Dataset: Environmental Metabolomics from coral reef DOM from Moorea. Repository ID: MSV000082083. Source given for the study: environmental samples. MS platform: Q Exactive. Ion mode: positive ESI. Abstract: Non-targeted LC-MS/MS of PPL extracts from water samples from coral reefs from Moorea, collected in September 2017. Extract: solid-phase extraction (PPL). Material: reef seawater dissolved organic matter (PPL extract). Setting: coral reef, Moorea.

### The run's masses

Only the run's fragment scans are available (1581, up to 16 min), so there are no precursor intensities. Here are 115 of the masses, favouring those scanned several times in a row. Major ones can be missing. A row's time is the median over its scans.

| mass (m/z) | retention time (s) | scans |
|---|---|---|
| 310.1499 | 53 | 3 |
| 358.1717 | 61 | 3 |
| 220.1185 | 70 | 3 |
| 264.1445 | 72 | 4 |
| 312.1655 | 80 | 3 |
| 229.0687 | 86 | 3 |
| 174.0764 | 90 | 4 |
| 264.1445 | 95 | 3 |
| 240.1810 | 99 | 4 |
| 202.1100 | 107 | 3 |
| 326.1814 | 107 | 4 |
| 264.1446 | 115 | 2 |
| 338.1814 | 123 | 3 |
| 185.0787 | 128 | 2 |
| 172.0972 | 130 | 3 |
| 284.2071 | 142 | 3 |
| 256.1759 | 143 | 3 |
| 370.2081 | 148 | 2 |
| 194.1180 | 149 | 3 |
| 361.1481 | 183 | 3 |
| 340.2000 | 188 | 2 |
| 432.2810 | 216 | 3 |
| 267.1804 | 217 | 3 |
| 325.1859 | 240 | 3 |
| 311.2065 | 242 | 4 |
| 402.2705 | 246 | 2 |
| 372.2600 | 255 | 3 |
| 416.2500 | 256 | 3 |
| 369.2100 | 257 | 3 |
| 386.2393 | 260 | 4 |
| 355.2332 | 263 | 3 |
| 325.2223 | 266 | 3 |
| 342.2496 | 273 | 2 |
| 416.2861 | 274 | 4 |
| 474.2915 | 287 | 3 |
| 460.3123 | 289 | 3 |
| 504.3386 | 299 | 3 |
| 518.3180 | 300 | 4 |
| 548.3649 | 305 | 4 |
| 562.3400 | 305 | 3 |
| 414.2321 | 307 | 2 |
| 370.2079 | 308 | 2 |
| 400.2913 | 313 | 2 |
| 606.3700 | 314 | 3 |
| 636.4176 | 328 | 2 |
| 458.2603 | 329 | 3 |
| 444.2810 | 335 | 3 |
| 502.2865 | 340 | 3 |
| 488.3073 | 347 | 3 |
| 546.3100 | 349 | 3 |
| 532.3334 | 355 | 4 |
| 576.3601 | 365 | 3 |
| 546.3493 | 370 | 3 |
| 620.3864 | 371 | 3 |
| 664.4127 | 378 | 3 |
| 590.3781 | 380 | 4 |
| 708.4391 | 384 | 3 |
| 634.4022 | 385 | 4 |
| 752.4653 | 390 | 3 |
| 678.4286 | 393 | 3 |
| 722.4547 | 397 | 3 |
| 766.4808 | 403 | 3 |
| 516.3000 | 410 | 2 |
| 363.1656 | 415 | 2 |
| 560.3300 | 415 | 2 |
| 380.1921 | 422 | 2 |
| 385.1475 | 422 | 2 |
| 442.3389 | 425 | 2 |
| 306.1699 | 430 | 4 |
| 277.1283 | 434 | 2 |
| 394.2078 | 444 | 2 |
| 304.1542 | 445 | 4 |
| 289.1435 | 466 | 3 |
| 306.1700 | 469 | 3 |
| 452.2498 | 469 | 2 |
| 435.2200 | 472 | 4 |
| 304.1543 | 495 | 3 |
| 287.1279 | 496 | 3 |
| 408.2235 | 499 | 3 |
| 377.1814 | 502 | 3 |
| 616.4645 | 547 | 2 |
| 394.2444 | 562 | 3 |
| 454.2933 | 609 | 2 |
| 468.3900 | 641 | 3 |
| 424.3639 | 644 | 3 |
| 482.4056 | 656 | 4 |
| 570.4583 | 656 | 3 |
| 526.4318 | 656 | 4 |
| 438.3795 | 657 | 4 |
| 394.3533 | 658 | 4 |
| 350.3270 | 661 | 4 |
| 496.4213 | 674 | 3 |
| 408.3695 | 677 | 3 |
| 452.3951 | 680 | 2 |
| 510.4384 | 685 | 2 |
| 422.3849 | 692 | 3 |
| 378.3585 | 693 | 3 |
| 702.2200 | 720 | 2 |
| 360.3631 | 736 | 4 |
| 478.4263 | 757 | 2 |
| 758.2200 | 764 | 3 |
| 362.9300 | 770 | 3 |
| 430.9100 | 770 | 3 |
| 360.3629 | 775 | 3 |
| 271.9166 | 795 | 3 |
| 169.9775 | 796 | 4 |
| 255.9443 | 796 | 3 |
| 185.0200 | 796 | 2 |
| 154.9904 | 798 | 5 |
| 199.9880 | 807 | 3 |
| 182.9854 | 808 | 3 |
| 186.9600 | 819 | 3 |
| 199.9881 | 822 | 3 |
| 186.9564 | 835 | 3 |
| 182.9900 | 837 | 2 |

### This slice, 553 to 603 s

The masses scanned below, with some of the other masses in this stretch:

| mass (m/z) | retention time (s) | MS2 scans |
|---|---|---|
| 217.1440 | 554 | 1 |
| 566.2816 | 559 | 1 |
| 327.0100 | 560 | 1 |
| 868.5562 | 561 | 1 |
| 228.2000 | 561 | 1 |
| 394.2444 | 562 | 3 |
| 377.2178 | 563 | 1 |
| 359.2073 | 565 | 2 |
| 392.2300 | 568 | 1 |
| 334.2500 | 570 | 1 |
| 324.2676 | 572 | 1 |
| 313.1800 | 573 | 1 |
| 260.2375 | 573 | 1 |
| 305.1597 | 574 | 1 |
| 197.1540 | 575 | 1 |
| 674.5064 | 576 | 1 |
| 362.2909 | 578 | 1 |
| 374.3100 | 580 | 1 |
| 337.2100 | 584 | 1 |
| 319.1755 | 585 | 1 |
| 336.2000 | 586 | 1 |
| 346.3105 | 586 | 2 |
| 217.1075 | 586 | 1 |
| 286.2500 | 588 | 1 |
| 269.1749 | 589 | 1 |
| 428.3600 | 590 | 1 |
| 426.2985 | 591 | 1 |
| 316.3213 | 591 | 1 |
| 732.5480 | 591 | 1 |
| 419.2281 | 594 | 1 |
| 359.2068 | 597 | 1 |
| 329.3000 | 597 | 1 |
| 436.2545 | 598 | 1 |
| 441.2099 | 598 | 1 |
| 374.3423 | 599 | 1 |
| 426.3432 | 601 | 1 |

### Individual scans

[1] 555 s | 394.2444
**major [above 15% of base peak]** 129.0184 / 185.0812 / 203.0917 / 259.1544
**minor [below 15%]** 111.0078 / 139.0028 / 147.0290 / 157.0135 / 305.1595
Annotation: Ion C18H36NO8+, likely [M+NH4]+ of C18H32O8; structure open. (p = 0.98). Likely class: Carboxylic acids and derivatives.
Assigned peaks:
  129.0184 = C5H5O4+
  157.0135 = C6H5O5+
  185.0812 = C9H13O4+
  203.0917 = C9H15O5+ (C9H21NO3 lost)
  259.1544 = C13H23O5+ (C5H13NO3 lost)

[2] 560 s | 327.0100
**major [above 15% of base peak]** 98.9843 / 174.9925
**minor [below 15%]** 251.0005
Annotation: Tentative composition C9H19Cl3O4P+. (p = 0.80).
Candidates for C9H18Cl3O4P [M+H]+, with the chance of each:
  39% Tris(2-chloropropyl) phosphate, CC(Cl)COP(=O)(OCC(C)Cl)OCC(C)Cl
  17% Tris(1-chloro-2-propyl)phosphate, CC(CCl)OP(=O)(OC(C)CCl)OC(C)CCl
  6% bis(1-chloropropan-2-yl) 2-chloropropyl phosphate, CC(Cl)COP(=O)(OC(C)CCl)OC(C)CCl
  4% 1-chloropropan-2-yl bis(2-chloropropyl) phosphate, CC(Cl)COP(=O)(OCC(C)Cl)OC(C)CCl
  4% Tris(3-chloropropyl) phosphate, O=P(OCCCCl)(OCCCCl)OCCCCl
  30% not listed

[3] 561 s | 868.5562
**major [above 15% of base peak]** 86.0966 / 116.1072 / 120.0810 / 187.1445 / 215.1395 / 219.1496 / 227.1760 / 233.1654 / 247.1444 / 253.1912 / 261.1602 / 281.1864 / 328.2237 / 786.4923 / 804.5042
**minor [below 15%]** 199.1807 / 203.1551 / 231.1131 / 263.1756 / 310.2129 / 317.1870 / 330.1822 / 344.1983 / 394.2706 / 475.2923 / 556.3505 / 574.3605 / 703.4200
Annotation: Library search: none. No formula scored well. Fragments with one fitting formula: 120.0810 C8H10N+, 116.1072 C6H14NO+, 86.0966 C5H12N+. Often a marker: 120.0810 (phenylalanine immonium), 86.0966 (leucine or isoleucine immonium); isomers are possible.

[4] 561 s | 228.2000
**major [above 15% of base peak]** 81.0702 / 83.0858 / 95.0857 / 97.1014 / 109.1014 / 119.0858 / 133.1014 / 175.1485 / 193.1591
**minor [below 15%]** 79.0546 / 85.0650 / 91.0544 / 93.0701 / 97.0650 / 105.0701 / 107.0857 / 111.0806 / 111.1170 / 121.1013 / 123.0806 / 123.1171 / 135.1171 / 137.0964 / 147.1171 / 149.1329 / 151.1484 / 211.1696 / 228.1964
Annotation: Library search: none. No formula scored well.

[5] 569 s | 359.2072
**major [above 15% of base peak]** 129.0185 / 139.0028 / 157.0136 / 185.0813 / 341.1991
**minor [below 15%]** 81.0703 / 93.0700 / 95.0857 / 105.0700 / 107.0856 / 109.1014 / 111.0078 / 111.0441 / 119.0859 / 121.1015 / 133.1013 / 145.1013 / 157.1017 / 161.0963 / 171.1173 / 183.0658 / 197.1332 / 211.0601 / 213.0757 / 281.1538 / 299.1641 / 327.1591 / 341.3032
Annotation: This mass peaks at the same time as that of scan 1, and together they fit one molecule, C18H32O8, as [M+NH4]+ there and [M+H-H2O]+ here. So this ion is probably C18H31O7+.
Assigned peaks:
  81.0703 = C6H9+
  93.0700 = C7H9+
  95.0857 = C7H11+
  105.0700 = C8H9+
  107.0856 = C8H11+
  109.1014 = C8H13+
  111.0078 = C5H3O3+
  111.0441 = C6H7O2+
  119.0859 = C9H11+
  121.1015 = C9H13+
  129.0185 = C5H5O4+
  145.1013 = C11H13+
  157.0136 = C6H5O5+
  157.1017 = C12H13+
  161.0963 = C11H13O+
  171.1173 = C13H15+
  183.0658 = C9H11O4+ (C9H20O3 lost)
  185.0813 = C9H13O4+ (C9H18O3 lost)
  197.1332 = C15H17+
  213.0757 = C10H13O5+ (C8H18O2 lost)

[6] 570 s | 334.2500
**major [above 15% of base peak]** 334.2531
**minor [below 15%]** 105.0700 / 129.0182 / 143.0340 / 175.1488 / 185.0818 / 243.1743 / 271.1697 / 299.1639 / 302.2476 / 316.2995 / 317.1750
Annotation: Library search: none. No formula scored well. Fragments with one fitting formula: 105.0700 C8H9+.

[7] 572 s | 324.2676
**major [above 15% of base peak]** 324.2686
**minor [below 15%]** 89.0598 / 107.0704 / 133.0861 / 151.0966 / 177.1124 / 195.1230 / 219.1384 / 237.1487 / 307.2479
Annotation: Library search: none. No formula scored well. Fragments with one fitting formula: 107.0704 C4H11O3+, 89.0598 C4H9O2+. Often a marker: 89.0598 (polyethylene glycol unit); isomers are possible.

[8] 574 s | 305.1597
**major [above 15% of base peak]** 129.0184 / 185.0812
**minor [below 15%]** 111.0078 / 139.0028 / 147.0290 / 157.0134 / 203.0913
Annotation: Tentatively 5-butoxy-3-butoxycarbonyl-3-hydroxy-5-oxopentanoic acid, CCCCOC(=O)CC(O)(CC(=O)O)C(=O)OCCCC or a related isomer (C14H24O7, [M+H]+). (p = 0.52). Likely class: Carboxylic acids and derivatives.
Candidates for C14H24O7 [M+H]+, with the chance of each:
  19% 5-butoxy-3-butoxycarbonyl-3-hydroxy-5-oxopentanoic acid, CCCCOC(=O)CC(O)(CC(=O)O)C(=O)OCCCC
  19% 1,3-Dibutyl citrate, CCCCOC(=O)CC(O)(CC(=O)OCCCC)C(=O)O
  3% CCCCOC(=O)CC(O)(CC(=O)OCC)C(=O)OCC
  59% not listed
Assigned peaks:
  129.0184 = C5H5O4+ (C9H20O3 lost)
  157.0134 = C6H5O5+
  185.0812 = C9H13O4+ (C5H12O3 lost)

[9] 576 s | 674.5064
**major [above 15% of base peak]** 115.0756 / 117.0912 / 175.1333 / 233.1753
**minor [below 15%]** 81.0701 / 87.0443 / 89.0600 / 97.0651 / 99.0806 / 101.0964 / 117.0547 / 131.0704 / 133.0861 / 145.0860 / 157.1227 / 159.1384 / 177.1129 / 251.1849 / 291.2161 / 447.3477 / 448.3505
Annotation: Likely PPG (11), CC(O)COC(C)COC(C)COC(C)COC(C)COC(C)COC(C)COC(C)COC(C)COC(C)COC(C)CO (C33H68O12, [M+NH4]+). (p = 0.70). Likely class: Organooxygen compounds.
Candidates for C33H68O12 [M+NH4]+, with the chance of each:
  70% PPG (11), CC(O)COC(C)COC(C)COC(C)COC(C)COC(C)COC(C)COC(C)COC(C)COC(C)COC(C)CO
  30% not listed
Assigned peaks:
  87.0443 = C4H7O2+
  89.0600 = C4H9O2+
  97.0651 = C6H9O+
  99.0806 = C6H11O+
  101.0964 = C6H13O+
  115.0756 = C6H11O2+
  117.0912 = C6H13O2+
  157.1227 = C9H17O2+
  175.1333 = C9H19O3+
  233.1753 = C12H25O4+
  291.2161 = C15H31O5+

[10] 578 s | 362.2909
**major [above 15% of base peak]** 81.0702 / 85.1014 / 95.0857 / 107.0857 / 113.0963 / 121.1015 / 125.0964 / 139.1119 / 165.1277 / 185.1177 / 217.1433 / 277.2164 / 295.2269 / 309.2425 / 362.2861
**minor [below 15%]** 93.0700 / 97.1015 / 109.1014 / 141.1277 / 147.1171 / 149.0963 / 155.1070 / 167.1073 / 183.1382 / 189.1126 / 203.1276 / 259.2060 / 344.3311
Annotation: A weak lead: FA 18:1;O3 methyl ester, C19H36O5, [M+NH4]+. (p = 0.56).
Assigned peaks:
  81.0702 = C6H9+
  85.1014 = C6H13+
  93.0700 = C7H9+
  95.0857 = C7H11+
  97.1015 = C7H13+
  107.0857 = C8H11+
  109.1014 = C8H13+
  113.0963 = C7H13O+
  121.1015 = C9H13+
  125.0964 = C8H13O+
  139.1119 = C9H15O+
  141.1277 = C9H17O+
  147.1171 = C11H15+
  149.0963 = C10H13O+
  155.1070 = C9H15O2+
  165.1277 = C11H17O+
  167.1073 = C10H15O2+
  183.1382 = C11H19O2+
  185.1177 = C10H17O3+
  189.1126 = C9H17O4+ (C10H23NO lost)
  203.1276 = C10H19O4+ (C9H21NO lost)
  217.1433 = C11H21O4+ (C8H19NO lost)
  259.2060 = C18H27O+
  277.2164 = C18H29O2+
  295.2269 = C18H31O3+
  309.2425 = C19H33O3+ (2 H2O + NH3 lost)

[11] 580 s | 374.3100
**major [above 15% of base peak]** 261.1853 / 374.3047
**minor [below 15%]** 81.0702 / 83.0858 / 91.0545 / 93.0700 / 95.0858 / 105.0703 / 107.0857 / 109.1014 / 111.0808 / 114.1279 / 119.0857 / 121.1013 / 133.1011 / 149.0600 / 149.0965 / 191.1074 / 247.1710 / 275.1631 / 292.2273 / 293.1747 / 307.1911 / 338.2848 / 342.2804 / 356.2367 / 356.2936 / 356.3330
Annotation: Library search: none. No formula scored well. Fragments with one fitting formula: 114.1279 C7H16N+, 95.0858 C7H11+, 83.0858 C6H11+, 81.0702 C6H9+.

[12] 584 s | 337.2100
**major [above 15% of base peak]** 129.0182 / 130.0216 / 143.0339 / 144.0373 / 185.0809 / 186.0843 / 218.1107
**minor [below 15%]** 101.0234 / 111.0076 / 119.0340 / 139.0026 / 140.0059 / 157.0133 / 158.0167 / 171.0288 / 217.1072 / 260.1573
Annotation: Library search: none. No formula scored well. Fragments with one fitting formula: 143.0339 C6H7O4+, 129.0182 C5H5O4+.

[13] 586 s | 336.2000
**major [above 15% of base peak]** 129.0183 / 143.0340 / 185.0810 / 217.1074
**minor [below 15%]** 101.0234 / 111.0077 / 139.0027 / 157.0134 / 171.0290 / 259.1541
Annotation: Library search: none. No formula scored well. Fragments with one fitting formula: 129.0183 C5H5O4+, 101.0234 C4H5O3+.

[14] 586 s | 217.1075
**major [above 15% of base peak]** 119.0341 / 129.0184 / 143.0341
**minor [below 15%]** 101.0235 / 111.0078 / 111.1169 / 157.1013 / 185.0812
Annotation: Ion C10H17O5+, likely [M+H]+ of C10H16O5; structure open. (p = 0.84).
Assigned peaks:
  101.0235 = C4H5O3+ (C6H12O2 lost)
  119.0341 = C4H7O4+ (C6H10O lost)
  129.0184 = C5H5O4+ (C5H12O lost)
  143.0341 = C6H7O4+ (C4H10O lost)
  185.0812 = C9H13O4+ (CH4O lost)

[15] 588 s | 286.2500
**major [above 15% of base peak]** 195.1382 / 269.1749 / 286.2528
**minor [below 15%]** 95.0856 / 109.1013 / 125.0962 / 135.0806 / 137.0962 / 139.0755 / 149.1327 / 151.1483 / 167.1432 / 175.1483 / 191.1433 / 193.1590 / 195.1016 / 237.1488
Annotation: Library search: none. No formula scored well. Fragments with one fitting formula: 151.1483 C11H19+, 149.1327 C11H17+, 109.1013 C8H13+.

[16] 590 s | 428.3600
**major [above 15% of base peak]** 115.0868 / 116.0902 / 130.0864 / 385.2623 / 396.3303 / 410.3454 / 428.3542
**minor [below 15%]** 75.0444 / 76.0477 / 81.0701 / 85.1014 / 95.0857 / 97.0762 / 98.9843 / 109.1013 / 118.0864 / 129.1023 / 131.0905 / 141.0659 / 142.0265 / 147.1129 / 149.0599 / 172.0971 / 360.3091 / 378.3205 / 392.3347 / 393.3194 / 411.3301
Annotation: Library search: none. No formula scored well. Fragments with one fitting formula: 130.0864 C6H12NO2+, 115.0868 C5H11N2O+, 97.0762 C5H9N2+, 85.1014 C6H13+, 75.0444 C3H7O2+.

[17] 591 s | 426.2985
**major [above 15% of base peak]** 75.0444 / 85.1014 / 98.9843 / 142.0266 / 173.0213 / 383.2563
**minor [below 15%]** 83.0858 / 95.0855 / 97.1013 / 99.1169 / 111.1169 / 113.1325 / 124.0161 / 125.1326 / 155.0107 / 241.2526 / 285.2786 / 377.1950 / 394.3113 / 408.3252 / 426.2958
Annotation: A weak lead: LPE O-15:0, C20H44NO6P, [M+H]+. (p = 0.65).
Assigned peaks:
  75.0444 = C3H7O2+
  83.0858 = C6H11+
  85.1014 = C6H13+
  97.1013 = C7H13+
  98.9843 = H4O4P+
  99.1169 = C7H15+
  111.1169 = C8H15+
  124.0161 = C2H7NO3P+
  142.0266 = C2H9NO4P+
  173.0213 = C3H10O6P+
  285.2786 = C18H37O2+ (C2H8NO4P lost)
  383.2563 = C18H40O6P+ (C2H5N lost)
  426.2958 = C20H45NO6P+ (precursor)

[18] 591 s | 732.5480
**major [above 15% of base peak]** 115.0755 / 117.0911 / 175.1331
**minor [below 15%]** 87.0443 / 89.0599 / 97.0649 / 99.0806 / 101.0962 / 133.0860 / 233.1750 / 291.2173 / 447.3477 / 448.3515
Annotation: Tentatively PPG (12), CC(O)COC(C)COC(C)COC(C)COC(C)COC(C)COC(C)COC(C)COC(C)COC(C)COC(C)COC(C)CO (C36H74O13, [M+NH4]+). (p = 0.69). Likely class: Organooxygen compounds.
Candidates for C36H74O13 [M+NH4]+, with the chance of each:
  69% PPG (12), CC(O)COC(C)COC(C)COC(C)COC(C)COC(C)COC(C)COC(C)COC(C)COC(C)COC(C)COC(C)CO
  5% OCCCOCCCOCCCOCCCOCCCOCCCOCCCOCCCOCCCOCCCOCCCOCCCO
  26% not listed
Assigned peaks:
  87.0443 = C4H7O2+
  89.0599 = C4H9O2+
  99.0806 = C6H11O+
  101.0962 = C6H13O+
  115.0755 = C6H11O2+
  117.0911 = C6H13O2+
  175.1331 = C9H19O3+
  233.1750 = C12H25O4+

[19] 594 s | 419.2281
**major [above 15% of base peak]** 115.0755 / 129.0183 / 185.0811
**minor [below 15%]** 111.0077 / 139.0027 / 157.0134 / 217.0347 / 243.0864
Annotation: Tentatively CCCCOC(=O)COC(=O)CC(O)(CC(=O)OCCCC)C(=O)OCCCC or a related isomer (C20H34O9, [M+H]+). (p = 0.51). Likely class: Carboxylic acids and derivatives.
Assigned peaks:
  115.0755 = C6H11O2+
  129.0183 = C5H5O4+
  157.0134 = C6H5O5+
  185.0811 = C9H13O4+

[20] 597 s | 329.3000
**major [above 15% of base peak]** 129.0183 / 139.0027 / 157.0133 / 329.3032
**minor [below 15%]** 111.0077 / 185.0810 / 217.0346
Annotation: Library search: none. No formula scored well. Fragments with one fitting formula: 129.0183 C5H5O4+, 111.0077 C5H3O3+.

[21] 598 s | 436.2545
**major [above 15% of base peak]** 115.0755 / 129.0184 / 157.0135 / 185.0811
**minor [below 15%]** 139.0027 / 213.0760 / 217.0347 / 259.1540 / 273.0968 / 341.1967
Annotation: Elutes with scan 19, and together they fit one molecule, C20H34O9, as [M+H]+ there and [M+NH4]+ here. Tentatively CCCCOC(=O)COC(=O)CC(O)(CC(=O)OCCCC)C(=O)OCCCC or a related isomer (C20H34O9, [M+NH4]+). (p = 0.52).
Assigned peaks:
  115.0755 = C6H11O2+
  129.0184 = C5H5O4+
  157.0135 = C6H5O5+
  185.0811 = C9H13O4+
  217.0347 = C8H9O7+

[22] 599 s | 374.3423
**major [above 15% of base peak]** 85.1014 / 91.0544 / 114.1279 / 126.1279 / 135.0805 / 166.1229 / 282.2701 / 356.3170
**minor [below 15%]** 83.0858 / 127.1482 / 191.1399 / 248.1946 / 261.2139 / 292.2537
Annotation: Ion C25H44NO+, likely [M+H]+ of C25H43NO; structure open. (p = 0.86).
Assigned peaks:
  83.0858 = C6H11+
  85.1014 = C6H13+
  91.0544 = C7H7+
  114.1279 = C7H16N+
  126.1279 = C8H16N+
  127.1482 = C9H19+
  135.0805 = C9H11O+
  166.1229 = C10H16NO+

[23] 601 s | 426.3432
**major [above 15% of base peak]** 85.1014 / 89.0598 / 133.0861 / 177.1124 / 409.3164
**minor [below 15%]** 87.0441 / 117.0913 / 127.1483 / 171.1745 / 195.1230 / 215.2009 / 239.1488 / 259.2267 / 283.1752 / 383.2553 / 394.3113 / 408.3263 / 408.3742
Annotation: Tentatively CCCCCCCCCOCCOCCOCCOCCOCCOCCO (C21H44O7, [M+NH4]+). (p = 0.66). Likely class: Organooxygen compounds.
Candidates for C21H44O7 [M+NH4]+, with the chance of each:
  66% CCCCCCCCCOCCOCCOCCOCCOCCOCCO
  34% not listed
Assigned peaks:
  85.1014 = C6H13+
  89.0598 = C4H9O2+
  177.1124 = C8H17O4+
  215.2009 = C13H27O2+
  283.1752 = C12H27O7+ (C9H21N lost)
  409.3164 = C21H45O7+ (NH3 lost)

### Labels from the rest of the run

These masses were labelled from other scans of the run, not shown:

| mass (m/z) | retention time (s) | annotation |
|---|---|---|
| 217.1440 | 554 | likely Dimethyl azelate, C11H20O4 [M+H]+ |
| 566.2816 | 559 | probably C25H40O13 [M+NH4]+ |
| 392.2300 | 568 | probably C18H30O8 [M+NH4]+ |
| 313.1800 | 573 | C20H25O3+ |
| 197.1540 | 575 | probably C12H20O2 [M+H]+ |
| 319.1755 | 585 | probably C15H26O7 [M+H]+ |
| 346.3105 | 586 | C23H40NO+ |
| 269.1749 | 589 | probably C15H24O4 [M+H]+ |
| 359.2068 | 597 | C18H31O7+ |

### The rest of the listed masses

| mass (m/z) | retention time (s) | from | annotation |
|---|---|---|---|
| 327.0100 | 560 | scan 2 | tentatively C9H19Cl3O4P+ |
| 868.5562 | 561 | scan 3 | not assigned |
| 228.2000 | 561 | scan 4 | not assigned |
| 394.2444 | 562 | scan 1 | probably C18H32O8 [M+NH4]+ |
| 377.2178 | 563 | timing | probably [M+H]+ of the molecule that gives 394.2444 (C18H32O8) |
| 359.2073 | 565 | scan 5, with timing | probably [M+H-H2O]+ of the molecule that gives 394.2444 (C18H32O8) |
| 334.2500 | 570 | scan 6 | not assigned |
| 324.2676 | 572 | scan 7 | not assigned |
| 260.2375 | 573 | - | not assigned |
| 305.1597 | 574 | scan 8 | tentatively 5-butoxy-3-butoxycarbonyl-3-hydroxy-5-oxopentanoic acid or an isomer, C14H24O7 [M+H]+ |
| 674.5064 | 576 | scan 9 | likely PPG (11), C33H68O12 [M+NH4]+, usually a lab contaminant |
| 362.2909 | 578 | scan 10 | tentatively FA 18:1;O3 methyl ester, C19H36O5 [M+NH4]+ |
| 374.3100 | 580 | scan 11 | not assigned |
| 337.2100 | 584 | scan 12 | not assigned |
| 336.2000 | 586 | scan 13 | not assigned |
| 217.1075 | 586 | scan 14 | probably C10H16O5 [M+H]+ |
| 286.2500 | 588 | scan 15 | not assigned |
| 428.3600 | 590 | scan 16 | not assigned |
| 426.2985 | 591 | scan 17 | tentatively LPE O-15:0, C20H44NO6P [M+H]+ |
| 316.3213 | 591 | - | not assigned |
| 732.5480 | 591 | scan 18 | tentatively PPG (12), C36H74O13 [M+NH4]+, usually a lab contaminant |
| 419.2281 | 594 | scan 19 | tentatively CCCCOC(=O)COC(=O)CC(O)(CC(=O)OCCCC)C(=O)OCCCC or an isomer, C20H34O9 [M+H]+, usually a lab contaminant |
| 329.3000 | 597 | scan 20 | not assigned |
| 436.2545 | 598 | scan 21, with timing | probably [M+NH4]+ of the molecule that gives 419.2281 (C20H34O9), usually a lab contaminant |
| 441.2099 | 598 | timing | probably [M+Na]+ of the molecule that gives 419.2281 (C20H34O9), usually a lab contaminant |
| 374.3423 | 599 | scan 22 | probably C25H43NO [M+H]+ |
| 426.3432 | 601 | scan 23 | tentatively CCCCCCCCCOCCOCCOCCOCCOCCOCCO, C21H44O7 [M+NH4]+, usually a lab contaminant |

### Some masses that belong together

- At 562 s, 3 masses probably come from one molecule, C18H32O8: 394.2444 [M+NH4]+, 377.2178 [M+H]+ and 359.2073 [M+H-H2O]+.
- At 594 s, 3 masses probably come from one molecule, tentatively CCCCOC(=O)COC(=O)CC(O)(CC(=O)OCCCC)C(=O)OCCCC or an isomer (C20H34O9), usually a lab contaminant: 419.2281 [M+H]+, 441.2099 [M+Na]+ and 436.2545 [M+NH4]+.